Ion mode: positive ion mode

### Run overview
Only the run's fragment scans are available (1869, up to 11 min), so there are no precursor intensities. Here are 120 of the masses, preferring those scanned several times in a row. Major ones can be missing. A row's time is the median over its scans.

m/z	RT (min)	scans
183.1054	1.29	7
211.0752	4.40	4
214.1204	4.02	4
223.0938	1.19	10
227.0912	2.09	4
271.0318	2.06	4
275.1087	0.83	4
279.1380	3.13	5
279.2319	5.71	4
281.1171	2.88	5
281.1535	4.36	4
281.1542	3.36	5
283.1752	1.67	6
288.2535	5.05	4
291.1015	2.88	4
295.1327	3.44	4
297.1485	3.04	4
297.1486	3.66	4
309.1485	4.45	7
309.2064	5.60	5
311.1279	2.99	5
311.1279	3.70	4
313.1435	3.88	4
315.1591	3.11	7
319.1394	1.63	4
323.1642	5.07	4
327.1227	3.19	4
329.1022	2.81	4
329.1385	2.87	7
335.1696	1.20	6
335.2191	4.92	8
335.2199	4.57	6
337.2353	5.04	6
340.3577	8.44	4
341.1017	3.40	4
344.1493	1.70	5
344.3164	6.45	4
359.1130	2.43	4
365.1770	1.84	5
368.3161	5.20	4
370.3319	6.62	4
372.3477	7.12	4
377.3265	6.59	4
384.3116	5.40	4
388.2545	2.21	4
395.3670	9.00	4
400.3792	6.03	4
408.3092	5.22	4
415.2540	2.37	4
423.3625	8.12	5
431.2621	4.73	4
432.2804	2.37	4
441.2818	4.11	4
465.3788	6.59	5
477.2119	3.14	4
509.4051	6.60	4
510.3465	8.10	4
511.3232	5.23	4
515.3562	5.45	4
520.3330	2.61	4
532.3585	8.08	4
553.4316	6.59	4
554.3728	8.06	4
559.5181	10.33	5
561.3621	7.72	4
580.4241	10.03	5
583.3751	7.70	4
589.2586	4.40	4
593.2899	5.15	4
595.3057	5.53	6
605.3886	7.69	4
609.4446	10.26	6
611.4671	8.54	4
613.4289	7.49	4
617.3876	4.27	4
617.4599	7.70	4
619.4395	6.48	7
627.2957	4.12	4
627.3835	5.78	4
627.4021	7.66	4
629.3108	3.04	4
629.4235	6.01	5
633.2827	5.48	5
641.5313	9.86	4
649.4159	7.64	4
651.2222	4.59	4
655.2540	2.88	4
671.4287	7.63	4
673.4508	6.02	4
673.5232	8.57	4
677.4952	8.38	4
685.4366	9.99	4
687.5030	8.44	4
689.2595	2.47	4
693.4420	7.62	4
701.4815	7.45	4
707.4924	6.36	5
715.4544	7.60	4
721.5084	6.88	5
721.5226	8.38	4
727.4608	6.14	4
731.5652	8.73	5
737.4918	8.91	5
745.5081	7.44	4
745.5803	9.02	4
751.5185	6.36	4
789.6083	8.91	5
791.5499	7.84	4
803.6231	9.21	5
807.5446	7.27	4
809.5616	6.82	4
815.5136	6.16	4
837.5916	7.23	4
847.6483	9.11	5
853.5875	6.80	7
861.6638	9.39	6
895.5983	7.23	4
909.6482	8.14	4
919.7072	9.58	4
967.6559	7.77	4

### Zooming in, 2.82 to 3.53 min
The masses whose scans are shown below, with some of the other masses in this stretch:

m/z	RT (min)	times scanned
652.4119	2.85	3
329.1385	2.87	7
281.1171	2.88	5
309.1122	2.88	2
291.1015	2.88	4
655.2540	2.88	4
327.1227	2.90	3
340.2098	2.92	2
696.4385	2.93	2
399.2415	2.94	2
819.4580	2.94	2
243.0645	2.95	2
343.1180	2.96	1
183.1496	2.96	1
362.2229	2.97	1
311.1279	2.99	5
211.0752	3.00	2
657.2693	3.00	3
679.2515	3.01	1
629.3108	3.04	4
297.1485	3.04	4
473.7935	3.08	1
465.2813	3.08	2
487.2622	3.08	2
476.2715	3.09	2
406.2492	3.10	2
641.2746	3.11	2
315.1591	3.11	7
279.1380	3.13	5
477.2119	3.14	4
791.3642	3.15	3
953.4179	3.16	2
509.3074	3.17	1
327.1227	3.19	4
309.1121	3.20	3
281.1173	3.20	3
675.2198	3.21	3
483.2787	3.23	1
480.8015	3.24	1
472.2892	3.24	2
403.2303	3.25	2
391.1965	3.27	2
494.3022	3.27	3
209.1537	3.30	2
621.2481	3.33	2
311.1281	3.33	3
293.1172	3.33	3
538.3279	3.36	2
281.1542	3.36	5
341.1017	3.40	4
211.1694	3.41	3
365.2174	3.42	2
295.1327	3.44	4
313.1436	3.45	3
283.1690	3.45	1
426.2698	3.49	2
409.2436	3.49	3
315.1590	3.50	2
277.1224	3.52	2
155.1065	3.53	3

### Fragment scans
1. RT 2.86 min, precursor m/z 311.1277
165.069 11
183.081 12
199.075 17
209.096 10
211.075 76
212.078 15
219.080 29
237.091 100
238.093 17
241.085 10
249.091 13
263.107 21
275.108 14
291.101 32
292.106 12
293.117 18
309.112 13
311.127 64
Composition C19H19O4+; not identified further. Confidence 0.92.
Fragment ions:
165.069 C13H9+
199.075 C13H11O2+
209.096 C15H13O+
211.075 C14H11O2+
219.080 C16H11O+ (loss of C3H8O3)
237.091 C16H13O2+ (loss of C3H6O2)
241.085 C15H13O3+ (loss of C4H6O)
249.091 C17H13O2+ (loss of C2H6O2)
263.107 C18H15O2+ (loss of CH4O2)
293.117 C19H17O3+ (loss of H2O)
311.127 precursor

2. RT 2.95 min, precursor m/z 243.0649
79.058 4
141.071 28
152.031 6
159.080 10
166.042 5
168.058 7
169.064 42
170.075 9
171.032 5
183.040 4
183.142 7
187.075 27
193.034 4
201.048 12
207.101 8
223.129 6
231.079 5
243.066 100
Composition C14H11O4+; not identified further. Confidence 0.96.
Fragment ions:
141.071 C11H9+
159.080 C11H11O+ (loss of C3O3)
169.064 C12H9O+ (loss of C2H2O3)
187.075 C12H11O2+ (loss of C2O2)
243.066 precursor

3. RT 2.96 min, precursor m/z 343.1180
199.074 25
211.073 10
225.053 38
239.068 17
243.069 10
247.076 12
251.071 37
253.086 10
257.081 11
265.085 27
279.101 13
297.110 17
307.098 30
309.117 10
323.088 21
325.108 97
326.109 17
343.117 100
Composition C19H19O6+; not identified further. Confidence 0.97.
Fragment ions:
199.074 C13H11O2+
225.053 C14H9O3+
253.086 C16H13O3+ (loss of C3H6O3)
257.081 C15H13O4+ (loss of C4H6O2)
265.085 C17H13O3+ (loss of C2H6O3)
279.101 C18H15O3+ (loss of CH2O2 + H2O)
297.110 C18H17O4+ (loss of CH2O2)
325.108 C19H17O5+ (loss of H2O)
343.117 precursor

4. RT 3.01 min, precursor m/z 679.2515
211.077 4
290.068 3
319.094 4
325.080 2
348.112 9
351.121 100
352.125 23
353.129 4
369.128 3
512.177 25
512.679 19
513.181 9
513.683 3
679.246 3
C38H40NaO10+; most likely C19H20O5 as [2M+Na]+. No structure assigned. This ion alone may not settle the call. Confidence 0.89.
Fragment ions:
512.177 C29H29NaO7+•
679.246 precursor

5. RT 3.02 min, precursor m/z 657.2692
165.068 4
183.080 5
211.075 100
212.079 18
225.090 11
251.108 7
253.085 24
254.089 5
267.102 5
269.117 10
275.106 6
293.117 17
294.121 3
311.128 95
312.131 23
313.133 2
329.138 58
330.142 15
Appears at about the same time as scan 4, and the two masses fit one molecule, C19H20O5, as [2M+Na]+ there and [2M+H]+ here. So this ion is probably C38H41O10+.
Fragment ions:
183.080 C13H11O+
211.075 C14H11O2+
225.090 C15H13O2+
253.085 C16H13O3+
269.117 C17H17O3+
275.106 C19H15O2+
293.117 C19H17O3+
311.128 C19H19O4+
329.138 C19H21O5+

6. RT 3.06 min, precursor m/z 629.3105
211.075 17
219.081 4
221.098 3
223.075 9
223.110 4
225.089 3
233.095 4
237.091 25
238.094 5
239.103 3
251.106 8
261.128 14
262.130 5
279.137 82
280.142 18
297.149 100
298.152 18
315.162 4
Composition C38H45O8+; not identified further. Confidence 0.99.
Fragment ions:
211.075 C14H11O2+
223.075 C15H11O2+
237.091 C16H13O2+
251.106 C17H15O2+
261.128 C19H17O+
279.137 C19H19O2+
297.149 C19H21O3+

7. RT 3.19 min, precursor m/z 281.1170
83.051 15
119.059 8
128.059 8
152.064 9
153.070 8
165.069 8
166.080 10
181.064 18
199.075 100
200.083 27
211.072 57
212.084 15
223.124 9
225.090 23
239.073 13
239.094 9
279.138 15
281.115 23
Composition C18H17O3+; not identified further. Confidence 0.97.
Fragment ions:
153.070 C12H9+
165.069 C13H9+
181.064 C13H9O+
199.075 C13H11O2+ (loss of C5H6O)
200.083 C13H12O2+•
225.090 C15H13O2+ (loss of C3H4O)
281.115 precursor

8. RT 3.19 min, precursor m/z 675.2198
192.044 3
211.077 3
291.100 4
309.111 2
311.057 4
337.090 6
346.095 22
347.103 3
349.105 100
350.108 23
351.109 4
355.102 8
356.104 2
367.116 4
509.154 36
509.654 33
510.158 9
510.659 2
Best ion formula, uncertain: C38H36NaO10+. Confidence 0.83.
Fragment ions:
346.095 C23H15NaO2+•
349.105 C19H18NaO5+
355.102 C16H19O9+
509.154 C29H26NaO7+

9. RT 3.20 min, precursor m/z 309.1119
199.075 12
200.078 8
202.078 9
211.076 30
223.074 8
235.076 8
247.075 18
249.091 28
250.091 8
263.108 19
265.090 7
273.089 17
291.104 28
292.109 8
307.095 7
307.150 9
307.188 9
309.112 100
Best ion formula, uncertain: C19H17O4+.

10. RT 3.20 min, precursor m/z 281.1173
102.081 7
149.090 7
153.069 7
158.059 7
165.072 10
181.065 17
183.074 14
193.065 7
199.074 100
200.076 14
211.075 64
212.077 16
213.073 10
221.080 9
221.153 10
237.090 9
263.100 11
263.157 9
Best ion formula, uncertain: C18H17O3+.

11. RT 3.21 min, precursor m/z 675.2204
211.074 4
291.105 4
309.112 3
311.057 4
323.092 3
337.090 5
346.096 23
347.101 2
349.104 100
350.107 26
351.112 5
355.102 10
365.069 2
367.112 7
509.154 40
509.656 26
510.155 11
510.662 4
Best ion formula, uncertain: C38H36NaO10+. Confidence 0.83.
Fragment ions:
346.096 C23H15NaO2+•
349.104 C19H18NaO5+
355.102 C16H19O9+
367.112 C28H15O+
509.154 C29H26NaO7+

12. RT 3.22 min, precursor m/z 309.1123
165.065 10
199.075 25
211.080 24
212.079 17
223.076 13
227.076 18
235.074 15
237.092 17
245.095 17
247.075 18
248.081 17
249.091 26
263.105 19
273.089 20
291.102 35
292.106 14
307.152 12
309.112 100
Composition C19H17O4+; not identified further.

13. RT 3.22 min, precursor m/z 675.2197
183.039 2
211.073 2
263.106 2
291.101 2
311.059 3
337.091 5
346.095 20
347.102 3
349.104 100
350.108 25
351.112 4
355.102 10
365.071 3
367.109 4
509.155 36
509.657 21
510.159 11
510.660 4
Best ion formula, uncertain: C38H36NaO10+. Confidence 0.83.
Fragment ions:
337.091 C16H17O8+
346.095 C23H15NaO2+•
349.104 C19H18NaO5+
355.102 C16H19O9+
509.155 C29H26NaO7+

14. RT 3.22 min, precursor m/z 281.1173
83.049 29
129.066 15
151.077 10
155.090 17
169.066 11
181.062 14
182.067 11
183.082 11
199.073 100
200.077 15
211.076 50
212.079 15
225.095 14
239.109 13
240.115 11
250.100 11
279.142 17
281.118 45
Best ion formula, uncertain: C18H17O3+. Some main peaks are unassigned, so the spectrum may be mixed.

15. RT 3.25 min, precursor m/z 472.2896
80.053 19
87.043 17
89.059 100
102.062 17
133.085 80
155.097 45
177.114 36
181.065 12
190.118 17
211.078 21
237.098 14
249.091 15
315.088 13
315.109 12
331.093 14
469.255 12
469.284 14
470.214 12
Best ion formula, uncertain: C24H42NO8+. Confidence 0.81.
Fragment ions:
87.043 C4H7O2+
89.059 C4H9O2+
133.085 C6H13O3+
177.114 C11H15NO+•
181.065 C13H9O+
249.091 C17H13O2+

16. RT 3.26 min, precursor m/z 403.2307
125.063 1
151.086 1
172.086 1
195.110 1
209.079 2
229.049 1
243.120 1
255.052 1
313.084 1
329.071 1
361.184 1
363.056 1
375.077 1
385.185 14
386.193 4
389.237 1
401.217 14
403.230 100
Best ion formula, uncertain: C24H35O3S+. A better scan would help confirm this.

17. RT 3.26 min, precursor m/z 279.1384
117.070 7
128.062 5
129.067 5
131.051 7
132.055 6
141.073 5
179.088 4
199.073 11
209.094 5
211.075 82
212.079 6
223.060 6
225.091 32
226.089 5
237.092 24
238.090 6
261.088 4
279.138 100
Best ion formula, uncertain: C19H19O2+. A better scan would help confirm this. Confidence 0.78.
Fragment ions:
117.070 C9H9+
211.075 C14H11O2+ (loss of C5H8)
225.091 C15H13O2+ (loss of C4H6)
237.092 C16H13O2+ (loss of C3H6)
279.138 precursor

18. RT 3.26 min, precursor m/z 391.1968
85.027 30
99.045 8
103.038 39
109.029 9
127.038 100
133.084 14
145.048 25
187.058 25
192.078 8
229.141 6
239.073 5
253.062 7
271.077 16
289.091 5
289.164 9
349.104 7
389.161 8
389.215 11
By mass alone: 109.029 C6H5O2+, 103.038 C4H7O3+. Formula: undetermined. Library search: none.

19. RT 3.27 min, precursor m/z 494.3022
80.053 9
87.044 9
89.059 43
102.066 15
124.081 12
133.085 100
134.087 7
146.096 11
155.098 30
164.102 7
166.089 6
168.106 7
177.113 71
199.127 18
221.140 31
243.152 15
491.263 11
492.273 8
By mass alone: 146.096 C10H12N+, 102.066 C3H8N3O+, 89.059 C4H9O2+, 87.044 C4H7O2+. Formula: undetermined. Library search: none.

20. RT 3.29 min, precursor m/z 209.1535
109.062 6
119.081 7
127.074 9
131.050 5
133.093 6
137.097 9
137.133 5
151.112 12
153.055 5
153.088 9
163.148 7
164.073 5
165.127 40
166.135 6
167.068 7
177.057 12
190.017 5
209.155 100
Losses from the precursor: CH2O2 to 163.148. By mass alone: 165.127 C11H17O+, 163.148 C12H19+, 151.112 C10H15O+. Tentative formulas, best first: C13H21O2+ 0.20. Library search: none.

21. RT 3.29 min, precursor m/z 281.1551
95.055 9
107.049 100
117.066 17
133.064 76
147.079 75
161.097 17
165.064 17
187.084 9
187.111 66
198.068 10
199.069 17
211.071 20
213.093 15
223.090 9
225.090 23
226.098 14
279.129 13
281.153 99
Best ion formula, uncertain: C19H21O2+. A better scan would help confirm this. Confidence 0.89.
Fragment ions:
107.049 C7H7O+
133.064 C9H9O+
147.079 C10H11O+
187.111 C13H15O+ (loss of C6H6O)
225.090 C15H13O2+ (loss of C4H8)
226.098 C15H14O2+•
281.153 precursor

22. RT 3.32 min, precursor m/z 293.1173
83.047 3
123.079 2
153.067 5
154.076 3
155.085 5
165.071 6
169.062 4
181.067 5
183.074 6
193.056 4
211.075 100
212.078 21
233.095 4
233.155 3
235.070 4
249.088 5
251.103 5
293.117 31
C19H17O3+; most likely C19H16O3 as [M+H]+. No structure assigned. Confidence 0.82.
Candidates for C19H16O3 [M+H]+, with the chance of each:
Cc1ccc(-c2ccc(C=CC(=O)c3ccc(C)o3)o2)cc1 (29%)
something else (71%)
Fragment ions:
155.085 C12H11+
211.075 C14H11O2+ (loss of C5H6O)
233.095 C17H13O+ (loss of C2H4O2)
293.117 precursor

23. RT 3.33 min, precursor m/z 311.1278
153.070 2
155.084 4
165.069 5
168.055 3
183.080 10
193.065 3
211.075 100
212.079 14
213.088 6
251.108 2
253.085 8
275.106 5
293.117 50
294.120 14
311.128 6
Composition C19H19O4+; not identified further. Confidence 1.00.
Fragment ions:
165.069 C13H9+
183.080 C13H11O+
211.075 C14H11O2+
253.085 C16H13O3+ (loss of C3H6O)
275.106 C19H15O2+ (loss of 2 H2O)
293.117 C19H17O3+ (loss of H2O)
311.128 precursor

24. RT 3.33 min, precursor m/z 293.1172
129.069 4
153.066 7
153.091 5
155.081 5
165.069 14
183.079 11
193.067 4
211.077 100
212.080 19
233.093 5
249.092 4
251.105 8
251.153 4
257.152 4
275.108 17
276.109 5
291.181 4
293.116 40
Best ion formula, uncertain: C19H17O3+.

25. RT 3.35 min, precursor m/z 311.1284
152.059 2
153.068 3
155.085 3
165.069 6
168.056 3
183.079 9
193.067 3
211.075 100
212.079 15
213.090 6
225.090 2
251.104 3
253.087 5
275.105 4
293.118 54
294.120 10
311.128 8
C19H19O4+; most likely C19H18O4 as [M+H]+. No structure assigned. Confidence 0.74.
Candidates for C19H18O4 [M+H]+, with the chance of each:
O=C1CCc2ccc(O)c(c2)-c2cc(ccc2O)CCC(=O)C1 (in silico) (7%)
O=C1C=CC(O)Cc2ccc(O)c(c2)-c2cc(ccc2O)CC1 (6%)
something else (87%)
Fragment ions:
165.069 C13H9+
183.079 C13H11O+
211.075 C14H11O2+
213.090 C14H13O2+ (loss of C5H6O2)
275.105 C19H15O2+ (loss of 2 H2O)
293.118 C19H17O3+ (loss of H2O)
311.128 precursor

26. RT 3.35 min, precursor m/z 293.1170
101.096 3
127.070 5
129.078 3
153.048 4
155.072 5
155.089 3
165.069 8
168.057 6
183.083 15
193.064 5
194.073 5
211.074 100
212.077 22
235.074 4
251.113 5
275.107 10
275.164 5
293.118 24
Appears at about the same time as scan 25, and the two masses fit one molecule, C19H18O4, as [M+H]+ there and [M+H-H2O]+ here. The ion is then C19H17O3+.
Candidates for C19H16O3 [M+H]+, with the chance of each:
Cc1ccc(-c2ccc(C=CC(=O)c3ccc(C)o3)o2)cc1 (19%)
something else (81%)
Fragment ions:
165.069 C13H9+
193.064 C14H9O+
211.074 C14H11O2+ (loss of C5H6O)
235.074 C16H11O2+ (loss of C3H6O)
275.107 C19H15O2+ (loss of H2O)
293.118 precursor

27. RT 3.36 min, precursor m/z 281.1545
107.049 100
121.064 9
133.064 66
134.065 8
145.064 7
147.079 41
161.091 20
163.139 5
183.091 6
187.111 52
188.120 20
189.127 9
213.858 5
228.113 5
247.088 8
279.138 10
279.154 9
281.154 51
Composition C19H21O2+; not identified further. A better scan would help confirm this. Confidence 0.95.
Fragment ions:
107.049 C7H7O+
121.064 C8H9O+
133.064 C9H9O+
145.064 C10H9O+
187.111 C13H15O+ (loss of C6H6O)
188.120 C13H16O+•
189.127 C13H17O+ (loss of C6H4O)
281.154 precursor

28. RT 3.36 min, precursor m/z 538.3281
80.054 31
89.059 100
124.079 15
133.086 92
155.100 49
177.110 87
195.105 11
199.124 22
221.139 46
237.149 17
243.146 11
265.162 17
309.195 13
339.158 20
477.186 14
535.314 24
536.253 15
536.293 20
By mass alone: 133.086 C6H13O3+, 89.059 C4H9O2+. Formula: undetermined. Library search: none.

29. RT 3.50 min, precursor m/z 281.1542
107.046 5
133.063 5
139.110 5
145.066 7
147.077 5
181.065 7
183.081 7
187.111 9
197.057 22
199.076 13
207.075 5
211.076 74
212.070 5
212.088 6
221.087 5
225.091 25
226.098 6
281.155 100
C19H21O2+; most likely C19H20O2 as [M+H]+. No structure assigned. A better scan would help confirm this. Confidence 0.71.
Fragment ions:
181.065 C13H9O+
183.081 C13H11O+ (loss of C6H10O)
187.111 C13H15O+ (loss of C6H6O)
211.076 C14H11O2+ (loss of C5H10)
225.091 C15H13O2+ (loss of C4H8)
281.155 precursor

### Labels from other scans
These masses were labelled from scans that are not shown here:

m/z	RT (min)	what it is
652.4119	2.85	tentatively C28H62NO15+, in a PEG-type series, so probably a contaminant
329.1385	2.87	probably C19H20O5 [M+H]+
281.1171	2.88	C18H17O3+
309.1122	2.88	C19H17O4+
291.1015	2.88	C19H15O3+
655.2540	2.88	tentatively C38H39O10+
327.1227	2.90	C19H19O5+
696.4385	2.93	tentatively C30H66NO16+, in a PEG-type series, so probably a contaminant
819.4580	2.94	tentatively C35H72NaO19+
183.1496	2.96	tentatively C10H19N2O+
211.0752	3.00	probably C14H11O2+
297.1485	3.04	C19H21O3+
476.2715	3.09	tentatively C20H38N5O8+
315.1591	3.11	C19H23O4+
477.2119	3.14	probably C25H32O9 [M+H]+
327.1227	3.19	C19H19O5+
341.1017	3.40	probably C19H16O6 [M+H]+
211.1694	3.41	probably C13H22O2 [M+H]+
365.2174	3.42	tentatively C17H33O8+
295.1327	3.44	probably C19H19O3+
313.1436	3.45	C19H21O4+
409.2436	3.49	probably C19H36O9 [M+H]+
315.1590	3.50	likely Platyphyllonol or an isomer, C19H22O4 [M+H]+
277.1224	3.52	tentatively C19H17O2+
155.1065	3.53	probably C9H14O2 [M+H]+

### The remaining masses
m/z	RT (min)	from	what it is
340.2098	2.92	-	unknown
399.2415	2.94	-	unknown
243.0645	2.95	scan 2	C14H11O4+
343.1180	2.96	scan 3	C19H19O6+
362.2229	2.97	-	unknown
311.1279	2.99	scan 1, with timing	probably [M+H-H2O]+ of the molecule that gives 679.2515 (C19H20O5)
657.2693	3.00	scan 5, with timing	probably [2M+H]+ of the molecule that gives 679.2515 (C19H20O5)
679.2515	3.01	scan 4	probably C19H20O5 [2M+Na]+
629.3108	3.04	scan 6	C38H45O8+
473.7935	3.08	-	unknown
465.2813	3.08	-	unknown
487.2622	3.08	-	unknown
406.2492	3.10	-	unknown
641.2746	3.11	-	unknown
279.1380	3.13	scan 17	tentatively C19H19O2+
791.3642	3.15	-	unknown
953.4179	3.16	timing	probably [2M+H]+ of the molecule that gives 477.2119 (C25H32O9)
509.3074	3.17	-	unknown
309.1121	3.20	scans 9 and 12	tentatively C19H17O4+
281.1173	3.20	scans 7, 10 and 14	C18H17O3+
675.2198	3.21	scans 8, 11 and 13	tentatively C38H36NaO10+
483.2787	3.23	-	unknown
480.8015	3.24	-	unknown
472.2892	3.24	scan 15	tentatively C24H42NO8+, in a PEG-type series, so probably a contaminant
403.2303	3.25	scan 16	tentatively C24H35O3S+
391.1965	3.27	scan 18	unknown
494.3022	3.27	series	likely a PEG-type polymer or detergent, one of a series with steps of C2H4O
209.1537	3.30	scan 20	unknown
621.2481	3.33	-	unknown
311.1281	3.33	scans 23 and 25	probably C19H18O4 [M+H]+
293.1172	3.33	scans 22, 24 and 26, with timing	probably [M+H-H2O]+ of the molecule that gives 311.1281 (C19H18O4)
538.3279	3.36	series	likely a PEG-type polymer or detergent, one of a series with steps of C2H4O
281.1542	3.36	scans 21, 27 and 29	probably C19H20O2 [M+H]+
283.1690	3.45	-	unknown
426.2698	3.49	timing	probably [M+NH4]+ of the molecule that gives 409.2436 (C19H36O9)

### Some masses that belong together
- At 3.01 min, 3 masses probably come from one molecule, C19H20O5: 679.2515 [2M+Na]+, 311.1279 [M+H-H2O]+ and 657.2693 [2M+H]+.
- At 3.14 min, 2 masses probably come from one molecule, C25H32O9: 477.2119 [M+H]+ and 953.4179 [2M+H]+.
- At 3.33 min, 2 masses probably come from one molecule, C19H18O4: 311.1281 [M+H]+ and 293.1172 [M+H-H2O]+.
- At 3.49 min, 2 masses probably come from one molecule, C19H36O9: 409.2436 [M+H]+ and 426.2698 [M+NH4]+.